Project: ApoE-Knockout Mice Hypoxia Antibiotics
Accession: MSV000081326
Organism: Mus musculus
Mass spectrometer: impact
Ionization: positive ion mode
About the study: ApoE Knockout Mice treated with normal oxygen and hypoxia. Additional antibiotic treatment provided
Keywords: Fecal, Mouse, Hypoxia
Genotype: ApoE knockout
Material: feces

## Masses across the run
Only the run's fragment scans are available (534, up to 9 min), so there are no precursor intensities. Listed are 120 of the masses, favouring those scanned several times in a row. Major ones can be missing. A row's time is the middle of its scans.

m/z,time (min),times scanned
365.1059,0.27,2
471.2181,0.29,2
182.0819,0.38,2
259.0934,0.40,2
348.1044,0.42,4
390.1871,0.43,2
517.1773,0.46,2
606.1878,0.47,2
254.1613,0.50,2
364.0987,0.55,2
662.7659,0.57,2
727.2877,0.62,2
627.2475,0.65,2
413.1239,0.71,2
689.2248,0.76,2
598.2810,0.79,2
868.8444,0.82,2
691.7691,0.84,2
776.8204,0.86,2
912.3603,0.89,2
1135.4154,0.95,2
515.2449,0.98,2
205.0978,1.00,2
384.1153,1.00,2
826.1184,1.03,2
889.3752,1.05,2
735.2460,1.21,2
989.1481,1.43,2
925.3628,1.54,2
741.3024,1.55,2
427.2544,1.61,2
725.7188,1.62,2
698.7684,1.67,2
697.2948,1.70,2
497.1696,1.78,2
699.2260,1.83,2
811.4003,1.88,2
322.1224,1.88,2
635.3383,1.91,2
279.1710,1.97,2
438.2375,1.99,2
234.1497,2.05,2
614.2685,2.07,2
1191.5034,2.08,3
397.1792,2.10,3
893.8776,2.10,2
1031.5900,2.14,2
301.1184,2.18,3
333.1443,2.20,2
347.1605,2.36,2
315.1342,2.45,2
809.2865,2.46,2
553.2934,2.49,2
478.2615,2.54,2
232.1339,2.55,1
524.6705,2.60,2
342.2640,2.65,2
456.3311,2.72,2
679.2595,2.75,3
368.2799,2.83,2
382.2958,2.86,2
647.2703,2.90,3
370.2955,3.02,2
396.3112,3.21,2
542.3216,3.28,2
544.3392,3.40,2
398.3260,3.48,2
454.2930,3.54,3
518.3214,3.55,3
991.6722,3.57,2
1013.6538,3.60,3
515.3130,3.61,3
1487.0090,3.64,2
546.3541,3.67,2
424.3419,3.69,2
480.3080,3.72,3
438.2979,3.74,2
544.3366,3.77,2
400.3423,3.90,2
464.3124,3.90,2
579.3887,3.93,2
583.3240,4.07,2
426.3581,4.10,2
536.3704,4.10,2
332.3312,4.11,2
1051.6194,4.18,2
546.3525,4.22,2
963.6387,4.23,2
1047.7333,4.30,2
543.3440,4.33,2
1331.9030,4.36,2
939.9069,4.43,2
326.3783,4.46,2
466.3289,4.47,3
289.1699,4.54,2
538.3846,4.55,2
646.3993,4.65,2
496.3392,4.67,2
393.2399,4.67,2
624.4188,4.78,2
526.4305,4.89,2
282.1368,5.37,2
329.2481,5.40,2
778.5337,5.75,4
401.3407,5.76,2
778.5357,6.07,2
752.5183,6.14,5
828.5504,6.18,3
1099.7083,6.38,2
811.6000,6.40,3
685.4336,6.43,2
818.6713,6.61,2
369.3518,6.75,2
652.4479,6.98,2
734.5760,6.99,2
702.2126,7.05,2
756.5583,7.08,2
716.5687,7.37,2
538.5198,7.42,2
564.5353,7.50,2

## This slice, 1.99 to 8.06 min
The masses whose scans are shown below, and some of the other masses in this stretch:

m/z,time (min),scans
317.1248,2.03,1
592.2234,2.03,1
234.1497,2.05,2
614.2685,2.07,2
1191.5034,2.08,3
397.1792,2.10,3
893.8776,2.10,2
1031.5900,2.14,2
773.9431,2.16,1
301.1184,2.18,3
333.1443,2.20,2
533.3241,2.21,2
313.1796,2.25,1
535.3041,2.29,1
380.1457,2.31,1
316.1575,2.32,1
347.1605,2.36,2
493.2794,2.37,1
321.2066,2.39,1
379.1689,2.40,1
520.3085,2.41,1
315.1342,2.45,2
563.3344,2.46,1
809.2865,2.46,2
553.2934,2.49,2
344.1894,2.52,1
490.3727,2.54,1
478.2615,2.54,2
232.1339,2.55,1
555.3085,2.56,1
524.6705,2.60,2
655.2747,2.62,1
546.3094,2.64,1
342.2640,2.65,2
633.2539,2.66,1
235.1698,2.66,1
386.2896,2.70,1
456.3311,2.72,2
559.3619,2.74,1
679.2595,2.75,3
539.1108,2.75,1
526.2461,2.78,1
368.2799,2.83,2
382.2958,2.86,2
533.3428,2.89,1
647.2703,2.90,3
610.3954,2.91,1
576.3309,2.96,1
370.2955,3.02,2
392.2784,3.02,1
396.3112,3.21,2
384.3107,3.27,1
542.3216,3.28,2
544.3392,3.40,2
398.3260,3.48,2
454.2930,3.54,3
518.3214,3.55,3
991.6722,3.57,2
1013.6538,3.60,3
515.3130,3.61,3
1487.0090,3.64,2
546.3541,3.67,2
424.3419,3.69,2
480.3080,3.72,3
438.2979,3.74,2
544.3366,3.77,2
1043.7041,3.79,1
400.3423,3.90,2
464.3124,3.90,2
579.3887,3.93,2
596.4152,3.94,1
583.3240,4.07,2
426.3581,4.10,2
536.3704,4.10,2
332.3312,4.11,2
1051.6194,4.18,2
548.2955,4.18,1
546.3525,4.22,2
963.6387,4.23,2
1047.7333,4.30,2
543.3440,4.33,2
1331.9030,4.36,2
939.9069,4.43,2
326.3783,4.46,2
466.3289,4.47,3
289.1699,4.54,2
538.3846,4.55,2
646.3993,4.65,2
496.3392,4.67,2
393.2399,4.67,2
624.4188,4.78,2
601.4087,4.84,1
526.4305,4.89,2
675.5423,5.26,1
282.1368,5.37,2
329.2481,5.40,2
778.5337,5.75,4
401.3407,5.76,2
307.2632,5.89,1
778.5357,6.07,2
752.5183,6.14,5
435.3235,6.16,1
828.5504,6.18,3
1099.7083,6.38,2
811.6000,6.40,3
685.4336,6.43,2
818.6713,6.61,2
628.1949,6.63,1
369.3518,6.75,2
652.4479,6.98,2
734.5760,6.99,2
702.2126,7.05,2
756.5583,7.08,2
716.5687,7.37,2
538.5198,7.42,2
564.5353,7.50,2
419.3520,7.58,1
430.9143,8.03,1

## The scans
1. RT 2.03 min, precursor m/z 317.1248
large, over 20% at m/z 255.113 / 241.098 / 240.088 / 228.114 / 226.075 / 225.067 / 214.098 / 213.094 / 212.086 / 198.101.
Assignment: C15H17N4O4+; most likely C15H16N4O4 as [M+H]+. No structure assigned. A better scan would help confirm this. Estimated probability 0.86.
Peak formulas, by exact mass:
- m/z 198.101 C9H14N2O3+•
- m/z 214.098 C12H12N3O+
- m/z 225.067 C13H9N2O2+
- m/z 226.075 C13H10N2O2+•
- m/z 228.114 C13H14N3O+
- m/z 240.088 C14H12N2O2+•
- m/z 241.098 C14H13N2O2+

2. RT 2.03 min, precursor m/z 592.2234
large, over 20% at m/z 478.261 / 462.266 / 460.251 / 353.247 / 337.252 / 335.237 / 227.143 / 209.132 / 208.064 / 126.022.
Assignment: Ion formula probably C26H42NO10S2+. Estimated probability 0.88. Likely class: Steroids and steroid derivatives. A better scan would help confirm this.
Peak formulas, by exact mass:
- m/z 126.022 C2H8NO3S+
- m/z 208.064 C7H14NO4S+
- m/z 209.132 C16H17+
- m/z 227.143 C16H19O+
- m/z 335.237 C24H31O+
- m/z 337.252 C24H33O+
- m/z 353.247 C24H33O2+
- m/z 460.251 C23H40O7S+•

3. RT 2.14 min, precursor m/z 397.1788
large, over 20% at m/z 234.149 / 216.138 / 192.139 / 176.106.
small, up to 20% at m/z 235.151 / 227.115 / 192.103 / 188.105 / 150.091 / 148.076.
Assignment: Ion formula probably C19H29N2O5S+. Estimated probability 0.56.
Peak formulas, by exact mass:
- m/z 148.076 C9H10NO+
- m/z 150.091 C9H12NO+
- m/z 176.106 C11H14NO+
- m/z 192.103 C11H14NO2+
- m/z 192.139 C12H18NO+
- m/z 216.138 C14H18NO+
- m/z 234.149 C14H20NO2+

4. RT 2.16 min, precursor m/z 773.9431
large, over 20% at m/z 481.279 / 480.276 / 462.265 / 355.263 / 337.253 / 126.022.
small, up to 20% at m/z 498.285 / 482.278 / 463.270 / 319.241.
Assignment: Unassigned.

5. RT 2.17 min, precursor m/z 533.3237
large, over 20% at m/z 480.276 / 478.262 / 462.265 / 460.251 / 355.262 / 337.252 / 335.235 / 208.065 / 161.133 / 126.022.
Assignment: C26H49N2O7S+; most likely C26H45NO7S as [M+NH4]+. No structure assigned. Estimated probability 0.74. Likely class: Steroids and steroid derivatives. A better scan would help confirm this.
Ranked candidates for C26H45NO7S [M+NH4]+:
- 0.11 taurohyocholic acid, CC(CCC(=O)NCCS(=O)(=O)O)C1CCC2C3C(O)C(O)C4CC(O)CCC4(C)C3CCC12C
- 0.06 CC(CCC(=O)NCCS(=O)(=O)O)C1CCC2C3(O)CCC4CC(O)CCC4(C)C3CC(O)C12C
- 0.83 none of these
Peak formulas, by exact mass:
- m/z 126.022 C2H8NO3S+
- m/z 161.133 C12H17+
- m/z 208.065 C7H14NO4S+
- m/z 355.262 C24H35O2+
- m/z 460.251 C23H40O7S+•
- m/z 480.276 C26H42NO5S+

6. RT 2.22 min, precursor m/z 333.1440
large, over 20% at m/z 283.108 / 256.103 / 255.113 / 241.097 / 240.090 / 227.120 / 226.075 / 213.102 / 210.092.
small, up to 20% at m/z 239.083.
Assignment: C17H21N2O5+; most likely C17H20N2O5 as [M+H]+. No structure assigned. Estimated probability 0.85.
Peak formulas, by exact mass:
- m/z 210.092 C14H12NO+
- m/z 213.102 C13H13N2O+
- m/z 239.083 C14H11N2O2+
- m/z 240.090 C14H12N2O2+•
- m/z 241.097 C14H13N2O2+
- m/z 255.113 C15H15N2O2+
- m/z 283.108 C16H15N2O3+

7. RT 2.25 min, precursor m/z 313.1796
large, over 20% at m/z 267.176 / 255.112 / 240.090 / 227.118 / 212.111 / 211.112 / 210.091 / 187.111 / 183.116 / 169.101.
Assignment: The ion is C20H25O3+. Much of the strong signal is not assigned to this ion.

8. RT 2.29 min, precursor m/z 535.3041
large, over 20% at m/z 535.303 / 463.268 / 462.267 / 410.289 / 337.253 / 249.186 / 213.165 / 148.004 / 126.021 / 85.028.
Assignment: C25H47N2O8S+; most likely C25H46N2O8S as [M+H]+. No structure assigned. Estimated probability 0.72.
Ranked candidates for C25H46N2O8S [M+H]+:
- 0.21 C[N+](C)(C)CC(CC(=O)[O-])OC(=O)CCCCCCCC=CCCCCCC(=O)NCCS(=O)(=O)O (in silico)
- 0.79 none of these
Peak formulas, by exact mass:
- m/z 85.028 C4H5O2+
- m/z 213.165 C16H21+
- m/z 249.186 C16H25O2+
- m/z 410.289 C23H40NO5+
- m/z 535.303 C25H47N2O8S+ precursor

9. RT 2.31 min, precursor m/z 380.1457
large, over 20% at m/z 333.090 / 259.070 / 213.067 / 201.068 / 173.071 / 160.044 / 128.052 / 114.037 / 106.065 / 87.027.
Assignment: By mass alone: 106.065 C7H8N+.

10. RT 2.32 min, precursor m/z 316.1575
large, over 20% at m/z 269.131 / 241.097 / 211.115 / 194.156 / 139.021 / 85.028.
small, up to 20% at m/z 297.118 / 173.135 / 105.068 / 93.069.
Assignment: Ion formula probably C15H26NO4S+.

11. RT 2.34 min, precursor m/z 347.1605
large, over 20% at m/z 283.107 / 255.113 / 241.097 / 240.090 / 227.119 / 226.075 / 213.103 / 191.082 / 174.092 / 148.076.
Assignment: C18H23N2O5+; most likely C18H22N2O5 as [M+H]+. No structure assigned. A better scan would help confirm this. Estimated probability 0.87.
Peak formulas, by exact mass:
- m/z 148.076 C9H10NO+
- m/z 174.092 C11H12NO+
- m/z 191.082 C10H11N2O2+
- m/z 213.103 C13H13N2O+
- m/z 226.075 C13H10N2O2+•
- m/z 227.119 C14H15N2O+
- m/z 240.090 C14H12N2O2+•
- m/z 241.097 C14H13N2O2+
- m/z 255.113 C15H15N2O2+
- m/z 283.107 C16H15N2O3+

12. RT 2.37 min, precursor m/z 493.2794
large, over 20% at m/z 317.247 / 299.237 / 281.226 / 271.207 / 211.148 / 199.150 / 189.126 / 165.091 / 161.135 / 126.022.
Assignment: Ion formula probably C27H41O8+. Estimated probability 0.78.
Peak formulas, by exact mass:
- m/z 165.091 C10H13O2+
- m/z 211.148 C16H19+
- m/z 271.207 C19H27O+
- m/z 281.226 C21H29+
- m/z 299.237 C21H31O+
- m/z 317.247 C21H33O2+

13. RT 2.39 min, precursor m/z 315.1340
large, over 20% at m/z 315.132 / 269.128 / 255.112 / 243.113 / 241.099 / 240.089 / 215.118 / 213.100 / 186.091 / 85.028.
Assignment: The ion is C17H19N2O4+. Estimated probability 0.97.
Peak formulas, by exact mass:
- m/z 85.028 C4H5O2+
- m/z 186.091 C12H12NO+
- m/z 213.100 C10H15NO4+•
- m/z 215.118 C13H15N2O+
- m/z 240.089 C14H12N2O2+•
- m/z 241.099 C14H13N2O2+
- m/z 243.113 C14H15N2O2+
- m/z 255.112 C15H15N2O2+
- m/z 269.128 C16H17N2O2+
- m/z 315.132 C17H19N2O4+ precursor

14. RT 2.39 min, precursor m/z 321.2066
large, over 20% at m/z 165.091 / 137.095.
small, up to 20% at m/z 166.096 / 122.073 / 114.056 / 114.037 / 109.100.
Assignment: [M+H]+ of C19H28O4; best candidate, uncertain: 5'-Carboxy-alpha-chromanol, Cc1c(C)c2c(c(C)c1O)CCC(C)(CCCC(C)C(=O)O)O2. A better scan would help confirm this. Estimated probability 0.56.
Ranked candidates for C19H28O4 [M+H]+:
- 0.56 5'-Carboxy-alpha-chromanol, Cc1c(C)c2c(c(C)c1O)CCC(C)(CCCC(C)C(=O)O)O2
- 0.09 Cc1c(C)c2c(c(C)c1O)CCC(C)(CCC(=O)OC(C)C)O2
- 0.35 none of these
Peak formulas, by exact mass:
- m/z 165.091 C10H13O2+

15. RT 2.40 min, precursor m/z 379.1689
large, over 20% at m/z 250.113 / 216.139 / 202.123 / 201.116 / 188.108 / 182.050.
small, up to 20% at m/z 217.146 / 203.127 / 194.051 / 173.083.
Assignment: C19H27N2O4S+; most likely C19H26N2O4S as [M+H]+. No structure assigned. A better scan would help confirm this. Estimated probability 0.71.
Peak formulas, by exact mass:
- m/z 173.083 C11H11NO+•
- m/z 188.108 C12H14NO+
- m/z 194.051 C9H10N2OS+•
- m/z 201.116 C13H15NO+•
- m/z 202.123 C13H16NO+
- m/z 216.139 C14H18NO+
- m/z 217.146 C14H19NO+•
- m/z 250.113 C13H18N2OS+•

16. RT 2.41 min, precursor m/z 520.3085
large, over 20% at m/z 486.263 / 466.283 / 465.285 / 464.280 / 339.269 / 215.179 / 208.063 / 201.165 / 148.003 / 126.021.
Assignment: Not annotated.

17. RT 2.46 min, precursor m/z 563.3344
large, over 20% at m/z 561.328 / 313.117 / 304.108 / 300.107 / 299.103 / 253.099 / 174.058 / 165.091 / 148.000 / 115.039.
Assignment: Ion formula probably C27H51N2O8S+. A better scan would help confirm this. Estimated probability 0.70.
Ranked candidates for C27H50N2O8S [M+H]+:
- 0.11 C[N+](C)(C)CC(CC(=O)[O-])OC(=O)CCCCCCCC=CCCCCCCCC(=O)NCCS(=O)(=O)O (in silico)
- 0.89 none of these
Peak formulas, by exact mass:
- m/z 115.039 C5H7O3+
- m/z 165.091 C10H13O2+
- m/z 174.058 C7H12NO2S+
- m/z 253.099 C15H13N2O2+
- m/z 304.108 C9H22NO8S+

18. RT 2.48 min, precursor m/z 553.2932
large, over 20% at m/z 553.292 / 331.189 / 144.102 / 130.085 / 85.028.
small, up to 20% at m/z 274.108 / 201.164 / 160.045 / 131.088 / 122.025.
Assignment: By mass alone: 144.102 C7H14NO2+, 85.028 C4H5O2+.

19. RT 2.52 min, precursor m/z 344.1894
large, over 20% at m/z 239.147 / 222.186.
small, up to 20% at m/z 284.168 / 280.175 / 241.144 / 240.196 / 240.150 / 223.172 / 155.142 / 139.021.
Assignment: Ion formula probably C17H30NO4S+. Estimated probability 0.57.
Peak formulas, by exact mass:
- m/z 139.021 C7H7OS+
- m/z 222.186 C14H24NO+
- m/z 239.147 C14H23OS+
- m/z 240.196 C14H26NO2+
- m/z 241.144 C13H21O4+
- m/z 280.175 C16H26NOS+
- m/z 284.168 C15H26NO2S+

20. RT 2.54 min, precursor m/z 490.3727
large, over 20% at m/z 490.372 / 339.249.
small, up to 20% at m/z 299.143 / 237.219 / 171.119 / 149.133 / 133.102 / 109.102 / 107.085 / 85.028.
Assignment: Ion formula probably C26H52NO7+. A better scan would help confirm this.

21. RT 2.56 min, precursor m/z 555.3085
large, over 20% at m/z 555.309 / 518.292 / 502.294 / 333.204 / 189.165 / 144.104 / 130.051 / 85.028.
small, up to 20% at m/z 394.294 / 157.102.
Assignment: Ion formula probably C28H47N2O7S+. A better scan would help confirm this. Estimated probability 0.77.
Peak formulas, by exact mass:
- m/z 85.028 C4H5O2+
- m/z 157.102 C12H13+
- m/z 189.165 C14H21+
- m/z 333.204 C15H29N2O6+
- m/z 394.294 C23H40NO4+
- m/z 502.294 C26H46O7S+•
- m/z 555.309 C28H47N2O7S+ precursor

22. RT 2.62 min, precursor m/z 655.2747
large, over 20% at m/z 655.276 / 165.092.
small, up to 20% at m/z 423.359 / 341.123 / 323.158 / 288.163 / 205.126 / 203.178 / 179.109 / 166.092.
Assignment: Ion formula probably C36H39N4O8+.

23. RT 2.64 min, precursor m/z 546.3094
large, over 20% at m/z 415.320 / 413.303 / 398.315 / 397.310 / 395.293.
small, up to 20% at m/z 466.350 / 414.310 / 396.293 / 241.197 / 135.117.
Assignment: The ion is C27H48NO8S+. This ion alone may not settle the call.

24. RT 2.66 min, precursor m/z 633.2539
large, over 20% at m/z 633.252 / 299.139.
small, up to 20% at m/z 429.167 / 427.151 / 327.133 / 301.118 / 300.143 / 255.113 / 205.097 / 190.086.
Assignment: Ion formula probably C33H37N4O9+. Estimated probability 0.66.
Peak formulas, by exact mass:
- m/z 190.086 C11H12NO2+
- m/z 205.097 C11H13N2O2+
- m/z 255.113 C15H15N2O2+
- m/z 299.139 C17H19N2O3+
- m/z 301.118 C16H17N2O4+
- m/z 327.133 C18H19N2O4+
- m/z 427.151 C22H23N2O7+
- m/z 429.167 C22H25N2O7+
- m/z 633.252 C33H37N4O9+ precursor

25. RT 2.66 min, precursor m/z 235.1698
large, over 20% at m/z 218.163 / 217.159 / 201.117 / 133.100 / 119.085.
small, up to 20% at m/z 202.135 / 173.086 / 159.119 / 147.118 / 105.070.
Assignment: C15H23O2+; most likely C15H22O2 as [M+H]+. No structure assigned. Estimated probability 0.75.
Peak formulas, by exact mass:
- m/z 105.070 C8H9+
- m/z 119.085 C9H11+
- m/z 133.100 C10H13+
- m/z 147.118 C11H15+
- m/z 202.135 C14H18O+•
- m/z 217.159 C15H21O+

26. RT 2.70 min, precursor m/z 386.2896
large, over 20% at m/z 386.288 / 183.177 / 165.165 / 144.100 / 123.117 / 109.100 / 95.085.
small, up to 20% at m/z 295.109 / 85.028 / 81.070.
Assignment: Ion formula probably C21H40NO5+. A better scan would help confirm this.

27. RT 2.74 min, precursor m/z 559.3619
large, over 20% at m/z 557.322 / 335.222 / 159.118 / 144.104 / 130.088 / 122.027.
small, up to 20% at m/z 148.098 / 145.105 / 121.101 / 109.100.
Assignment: Ion formula probably C33H51O7+. A better scan would help confirm this.

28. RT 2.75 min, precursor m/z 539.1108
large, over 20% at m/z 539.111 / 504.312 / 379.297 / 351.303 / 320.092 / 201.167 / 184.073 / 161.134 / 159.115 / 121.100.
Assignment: No confident match or formula.

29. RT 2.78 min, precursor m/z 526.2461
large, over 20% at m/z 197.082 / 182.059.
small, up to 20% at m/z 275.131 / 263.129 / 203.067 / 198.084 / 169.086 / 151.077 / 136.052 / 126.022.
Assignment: Not annotated.

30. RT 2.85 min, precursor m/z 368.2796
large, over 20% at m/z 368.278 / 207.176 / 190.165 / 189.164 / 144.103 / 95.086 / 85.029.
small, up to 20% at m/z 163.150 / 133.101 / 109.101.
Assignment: Ion formula probably C21H38NO4+.

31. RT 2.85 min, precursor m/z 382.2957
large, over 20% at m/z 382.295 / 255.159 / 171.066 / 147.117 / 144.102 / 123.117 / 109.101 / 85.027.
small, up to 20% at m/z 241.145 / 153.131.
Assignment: The ion is C22H40NO4+. Estimated probability 1.00.
Peak formulas, by exact mass:
- m/z 109.101 C8H13+
- m/z 123.117 C9H15+
- m/z 144.102 C7H14NO2+
- m/z 147.117 C11H15+
- m/z 171.066 C8H11O4+
- m/z 241.145 C13H21O4+
- m/z 255.159 C14H23O4+
- m/z 382.295 C22H40NO4+ precursor

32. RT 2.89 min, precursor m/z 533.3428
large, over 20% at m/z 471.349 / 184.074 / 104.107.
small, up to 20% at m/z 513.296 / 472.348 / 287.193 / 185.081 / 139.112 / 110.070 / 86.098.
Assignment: By mass alone: 139.112 C9H15O+, 104.107 C5H14NO+. Commonly read as 104.107 (choline), though other structures fit.

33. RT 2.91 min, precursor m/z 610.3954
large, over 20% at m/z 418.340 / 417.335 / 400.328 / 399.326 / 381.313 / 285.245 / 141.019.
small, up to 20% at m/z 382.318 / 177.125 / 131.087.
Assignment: Ion formula probably C33H56NO9+. Estimated probability 0.54.
Peak formulas, by exact mass:
- m/z 141.019 C6H5O4+
- m/z 285.245 C20H31N+•
- m/z 381.313 C27H41O+
- m/z 399.326 C27H43O2+
- m/z 417.335 C27H45O3+

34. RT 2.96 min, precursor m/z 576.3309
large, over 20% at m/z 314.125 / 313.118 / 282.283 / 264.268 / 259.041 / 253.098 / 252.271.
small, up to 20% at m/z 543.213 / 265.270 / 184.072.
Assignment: Unassigned.

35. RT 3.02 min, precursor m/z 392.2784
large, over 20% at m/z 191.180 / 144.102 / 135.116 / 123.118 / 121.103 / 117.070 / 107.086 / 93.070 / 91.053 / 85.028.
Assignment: The ion is C21H39NNaO4+. This ion alone may not settle the call. Estimated probability 0.95.
Peak formulas, by exact mass:
- m/z 85.028 C4H5O2+
- m/z 93.070 C7H9+
- m/z 107.086 C8H11+
- m/z 117.070 C9H9+
- m/z 123.118 C9H15+
- m/z 135.116 C10H15+
- m/z 144.102 C7H14NO2+
- m/z 191.180 C14H23+

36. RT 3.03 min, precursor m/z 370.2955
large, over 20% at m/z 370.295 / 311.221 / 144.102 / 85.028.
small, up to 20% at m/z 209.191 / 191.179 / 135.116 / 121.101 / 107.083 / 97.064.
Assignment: acylcarnitine; CAR 14:1; C21H39NO4; [M+H]+. The chain is known only by its carbons and double bonds.
Peak formulas, by exact mass:
- m/z 85.028 C4H5O2+
- m/z 97.064 C6H9O+
- m/z 121.101 C9H13+
- m/z 135.116 C10H15+
- m/z 144.102 C7H14NO2+
- m/z 191.179 C14H23+
- m/z 209.191 C14H25O+
- m/z 311.221 C18H31O4+
- m/z 370.295 C21H40NO4+ precursor

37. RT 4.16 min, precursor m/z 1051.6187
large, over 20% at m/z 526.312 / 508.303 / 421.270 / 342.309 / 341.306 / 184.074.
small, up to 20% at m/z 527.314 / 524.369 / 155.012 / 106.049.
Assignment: The ion is C48H97N2O18P2+. Estimated probability 0.95. Likely class: Glycerophospholipids.
Peak formulas, by exact mass:
- m/z 106.049 C3H8NO3+
- m/z 184.074 C5H15NO4P+
- m/z 341.306 C21H41O3+

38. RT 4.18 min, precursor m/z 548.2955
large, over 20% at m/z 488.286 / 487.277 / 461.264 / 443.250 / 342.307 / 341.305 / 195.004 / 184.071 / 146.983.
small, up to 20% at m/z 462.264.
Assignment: Tentatively the lipid LPS 18:0 (C24H48NO9P, [M+Na]+). Estimated probability 0.63.
Peak formulas, by exact mass:
- m/z 146.983 C4H4O4P+
- m/z 195.004 C3H9NaO6P+
- m/z 341.305 C21H41O3+
- m/z 462.264 C22H41NO7P+
- m/z 487.277 C23H45NaO7P+

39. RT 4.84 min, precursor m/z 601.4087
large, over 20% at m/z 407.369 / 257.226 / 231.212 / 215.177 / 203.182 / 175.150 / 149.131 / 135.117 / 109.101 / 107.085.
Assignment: Ion formula probably C36H57O7+. Estimated probability 0.86.
Peak formulas, by exact mass:
- m/z 107.085 C8H11+
- m/z 109.101 C8H13+
- m/z 135.117 C10H15+
- m/z 231.212 C17H27+
- m/z 257.226 C19H29+
- m/z 407.369 C30H47+

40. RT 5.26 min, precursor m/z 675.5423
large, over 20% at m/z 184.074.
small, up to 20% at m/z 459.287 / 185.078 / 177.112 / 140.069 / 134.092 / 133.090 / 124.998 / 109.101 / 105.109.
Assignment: Fragments are those of a sphingomyelin. Mass fits SM 32:1;O2, C37H75N2O6P, as [M+H]+.
Peak formulas, by exact mass:
- m/z 109.101 C8H13+
- m/z 124.998 C4HN2O3+
- m/z 184.074 C5H15NO4P+

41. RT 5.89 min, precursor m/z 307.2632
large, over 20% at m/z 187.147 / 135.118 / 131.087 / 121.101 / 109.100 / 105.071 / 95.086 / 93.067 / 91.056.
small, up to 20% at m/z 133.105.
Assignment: The ion is C20H35O2+. Estimated probability 1.00.
Peak formulas, by exact mass:
- m/z 95.086 C7H11+
- m/z 105.071 C8H9+
- m/z 109.100 C8H13+
- m/z 121.101 C9H13+
- m/z 131.087 C10H11+
- m/z 135.118 C10H15+

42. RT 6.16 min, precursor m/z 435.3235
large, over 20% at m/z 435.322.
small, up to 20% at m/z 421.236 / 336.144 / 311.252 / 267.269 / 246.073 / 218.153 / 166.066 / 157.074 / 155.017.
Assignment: Ion formula probably C23H48O5P+. A better scan would help confirm this.

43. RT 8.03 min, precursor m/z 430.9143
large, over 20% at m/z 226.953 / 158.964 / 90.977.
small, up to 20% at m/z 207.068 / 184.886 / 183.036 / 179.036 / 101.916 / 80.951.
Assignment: Likely salt cluster ion. Estimated probability 0.84.

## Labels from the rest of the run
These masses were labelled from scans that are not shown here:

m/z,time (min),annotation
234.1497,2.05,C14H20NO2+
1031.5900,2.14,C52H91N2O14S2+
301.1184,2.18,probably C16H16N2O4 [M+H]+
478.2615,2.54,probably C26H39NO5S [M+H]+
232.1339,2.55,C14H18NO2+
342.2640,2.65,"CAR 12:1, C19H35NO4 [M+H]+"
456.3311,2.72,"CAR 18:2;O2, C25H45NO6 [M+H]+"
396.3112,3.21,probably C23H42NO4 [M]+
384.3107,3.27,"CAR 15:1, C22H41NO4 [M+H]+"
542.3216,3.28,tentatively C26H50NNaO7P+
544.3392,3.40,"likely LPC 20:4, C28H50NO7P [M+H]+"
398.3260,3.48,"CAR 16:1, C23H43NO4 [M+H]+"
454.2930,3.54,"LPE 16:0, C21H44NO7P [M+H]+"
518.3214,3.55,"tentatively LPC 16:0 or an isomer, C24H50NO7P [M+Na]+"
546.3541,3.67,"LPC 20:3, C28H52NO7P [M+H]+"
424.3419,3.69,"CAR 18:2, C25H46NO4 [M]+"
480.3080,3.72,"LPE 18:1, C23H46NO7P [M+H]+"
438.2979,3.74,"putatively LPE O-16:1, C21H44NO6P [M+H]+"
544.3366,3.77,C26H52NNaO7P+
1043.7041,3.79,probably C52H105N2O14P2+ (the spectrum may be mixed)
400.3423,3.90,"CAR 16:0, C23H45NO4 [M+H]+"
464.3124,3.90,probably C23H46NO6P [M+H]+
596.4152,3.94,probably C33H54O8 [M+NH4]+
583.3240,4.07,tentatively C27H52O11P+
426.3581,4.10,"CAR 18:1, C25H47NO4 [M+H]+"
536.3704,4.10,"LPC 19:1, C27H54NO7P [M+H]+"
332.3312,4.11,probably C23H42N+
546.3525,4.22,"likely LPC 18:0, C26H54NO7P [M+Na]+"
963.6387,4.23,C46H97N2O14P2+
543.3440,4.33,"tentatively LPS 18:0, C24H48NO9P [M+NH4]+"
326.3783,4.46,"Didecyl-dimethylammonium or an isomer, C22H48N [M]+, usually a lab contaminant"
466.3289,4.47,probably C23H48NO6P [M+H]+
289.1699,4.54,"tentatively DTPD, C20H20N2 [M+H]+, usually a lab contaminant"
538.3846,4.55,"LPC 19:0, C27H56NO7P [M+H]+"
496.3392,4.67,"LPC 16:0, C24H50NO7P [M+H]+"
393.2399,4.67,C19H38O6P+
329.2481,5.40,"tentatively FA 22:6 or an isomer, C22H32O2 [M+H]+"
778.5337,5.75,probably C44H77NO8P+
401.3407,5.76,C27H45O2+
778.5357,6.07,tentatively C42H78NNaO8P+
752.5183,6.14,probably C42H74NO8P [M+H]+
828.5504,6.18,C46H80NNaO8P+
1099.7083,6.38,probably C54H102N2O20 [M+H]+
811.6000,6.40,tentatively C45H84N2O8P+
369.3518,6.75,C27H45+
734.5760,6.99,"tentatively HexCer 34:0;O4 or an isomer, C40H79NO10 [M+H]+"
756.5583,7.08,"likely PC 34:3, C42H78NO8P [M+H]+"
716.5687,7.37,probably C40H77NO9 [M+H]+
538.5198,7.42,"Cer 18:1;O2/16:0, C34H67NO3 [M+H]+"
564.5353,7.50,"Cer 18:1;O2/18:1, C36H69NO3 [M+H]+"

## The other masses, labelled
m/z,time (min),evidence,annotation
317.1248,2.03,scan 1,probably C15H16N4O4 [M+H]+
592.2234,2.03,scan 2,tentatively C26H42NO10S2+
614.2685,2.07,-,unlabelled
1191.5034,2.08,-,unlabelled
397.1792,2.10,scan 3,tentatively C19H29N2O5S+
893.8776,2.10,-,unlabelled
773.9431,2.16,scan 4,unlabelled
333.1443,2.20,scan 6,probably C17H20N2O5 [M+H]+
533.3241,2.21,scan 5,probably C26H45NO7S [M+NH4]+
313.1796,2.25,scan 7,probably C20H25O3+ (the spectrum may be mixed)
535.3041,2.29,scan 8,probably C25H46N2O8S [M+H]+
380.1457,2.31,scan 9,unlabelled
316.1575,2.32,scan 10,tentatively C15H26NO4S+
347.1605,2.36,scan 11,probably C18H22N2O5 [M+H]+
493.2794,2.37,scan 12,tentatively C27H41O8+
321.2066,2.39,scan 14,"tentatively 5'-Carboxy-alpha-chromanol, C19H28O4 [M+H]+"
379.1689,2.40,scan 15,probably C19H26N2O4S [M+H]+
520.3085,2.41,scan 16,unlabelled
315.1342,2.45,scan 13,C17H19N2O4+
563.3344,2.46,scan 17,tentatively C27H51N2O8S+
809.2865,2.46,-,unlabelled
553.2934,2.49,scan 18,unlabelled
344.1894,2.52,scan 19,tentatively C17H30NO4S+
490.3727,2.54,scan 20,tentatively C26H52NO7+
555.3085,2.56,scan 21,tentatively C28H47N2O7S+
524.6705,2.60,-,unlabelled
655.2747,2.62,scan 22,tentatively C36H39N4O8+
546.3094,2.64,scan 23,probably C27H48NO8S+
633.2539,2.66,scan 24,tentatively C33H37N4O9+
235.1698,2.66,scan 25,probably C15H22O2 [M+H]+
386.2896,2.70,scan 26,tentatively C21H40NO5+
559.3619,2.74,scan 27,tentatively C33H51O7+
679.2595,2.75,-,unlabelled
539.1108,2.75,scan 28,unlabelled
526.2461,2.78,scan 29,unlabelled
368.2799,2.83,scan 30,tentatively C21H38NO4+
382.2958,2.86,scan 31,C22H40NO4+
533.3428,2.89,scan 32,unlabelled
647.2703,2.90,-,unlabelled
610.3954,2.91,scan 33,tentatively C33H56NO9+
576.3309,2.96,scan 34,unlabelled
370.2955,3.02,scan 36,"CAR 14:1, C21H39NO4 [M+H]+"
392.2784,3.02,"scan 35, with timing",probably [M+Na]+ of the molecule that gives 370.2955 (CAR 14:1)
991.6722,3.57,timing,probably [2M+H]+ of the molecule that gives 518.3214 (tentatively LPC 16:0 or an isomer)
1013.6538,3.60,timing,probably [2M+Na]+ of the molecule that gives 518.3214 (tentatively LPC 16:0 or an isomer)
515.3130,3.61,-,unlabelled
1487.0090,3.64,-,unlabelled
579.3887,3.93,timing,probably [M+H]+ of the molecule that gives 596.4152 (C33H54O8)
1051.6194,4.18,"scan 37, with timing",probably [2M+H]+ of the molecule that gives 548.2955 (tentatively LPS 18:0)
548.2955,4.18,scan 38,"tentatively LPS 18:0, C24H48NO9P [M+Na]+"
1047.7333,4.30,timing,probably [2M+H]+ of the molecule that gives 546.3525 (likely LPC 18:0)
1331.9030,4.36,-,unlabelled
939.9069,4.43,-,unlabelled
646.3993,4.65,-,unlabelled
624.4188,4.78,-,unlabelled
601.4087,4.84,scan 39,tentatively C36H57O7+
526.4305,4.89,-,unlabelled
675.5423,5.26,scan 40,"SM 32:1;O2, C37H75N2O6P [M+H]+"
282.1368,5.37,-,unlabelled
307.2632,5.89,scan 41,C20H35O2+
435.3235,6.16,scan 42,tentatively C23H48O5P+
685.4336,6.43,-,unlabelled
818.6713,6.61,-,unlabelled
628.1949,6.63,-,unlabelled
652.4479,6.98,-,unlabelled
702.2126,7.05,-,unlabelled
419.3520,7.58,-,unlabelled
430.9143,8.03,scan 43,probably a salt cluster ion

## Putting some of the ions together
- At 3.02 min, 2 masses probably come from one molecule, CAR 14:1 (C21H39NO4): 370.2955 [M+H]+ and 392.2784 [M+Na]+.
- At 3.55 min, 3 masses probably come from one molecule, tentatively LPC 16:0 or an isomer (C24H50NO7P): 518.3214 [M+Na]+, 991.6722 [2M+H]+ and 1013.6538 [2M+Na]+.
- At 3.94 min, 2 masses probably come from one molecule, C33H54O8: 596.4152 [M+NH4]+ and 579.3887 [M+H]+.
- At 4.18 min, 2 masses probably come from one molecule, tentatively LPS 18:0 (C24H48NO9P): 548.2955 [M+Na]+ and 1051.6194 [2M+H]+.
- At 4.22 min, 2 masses probably come from one molecule, likely LPC 18:0 (C26H54NO7P): 546.3525 [M+Na]+ and 1047.7333 [2M+H]+.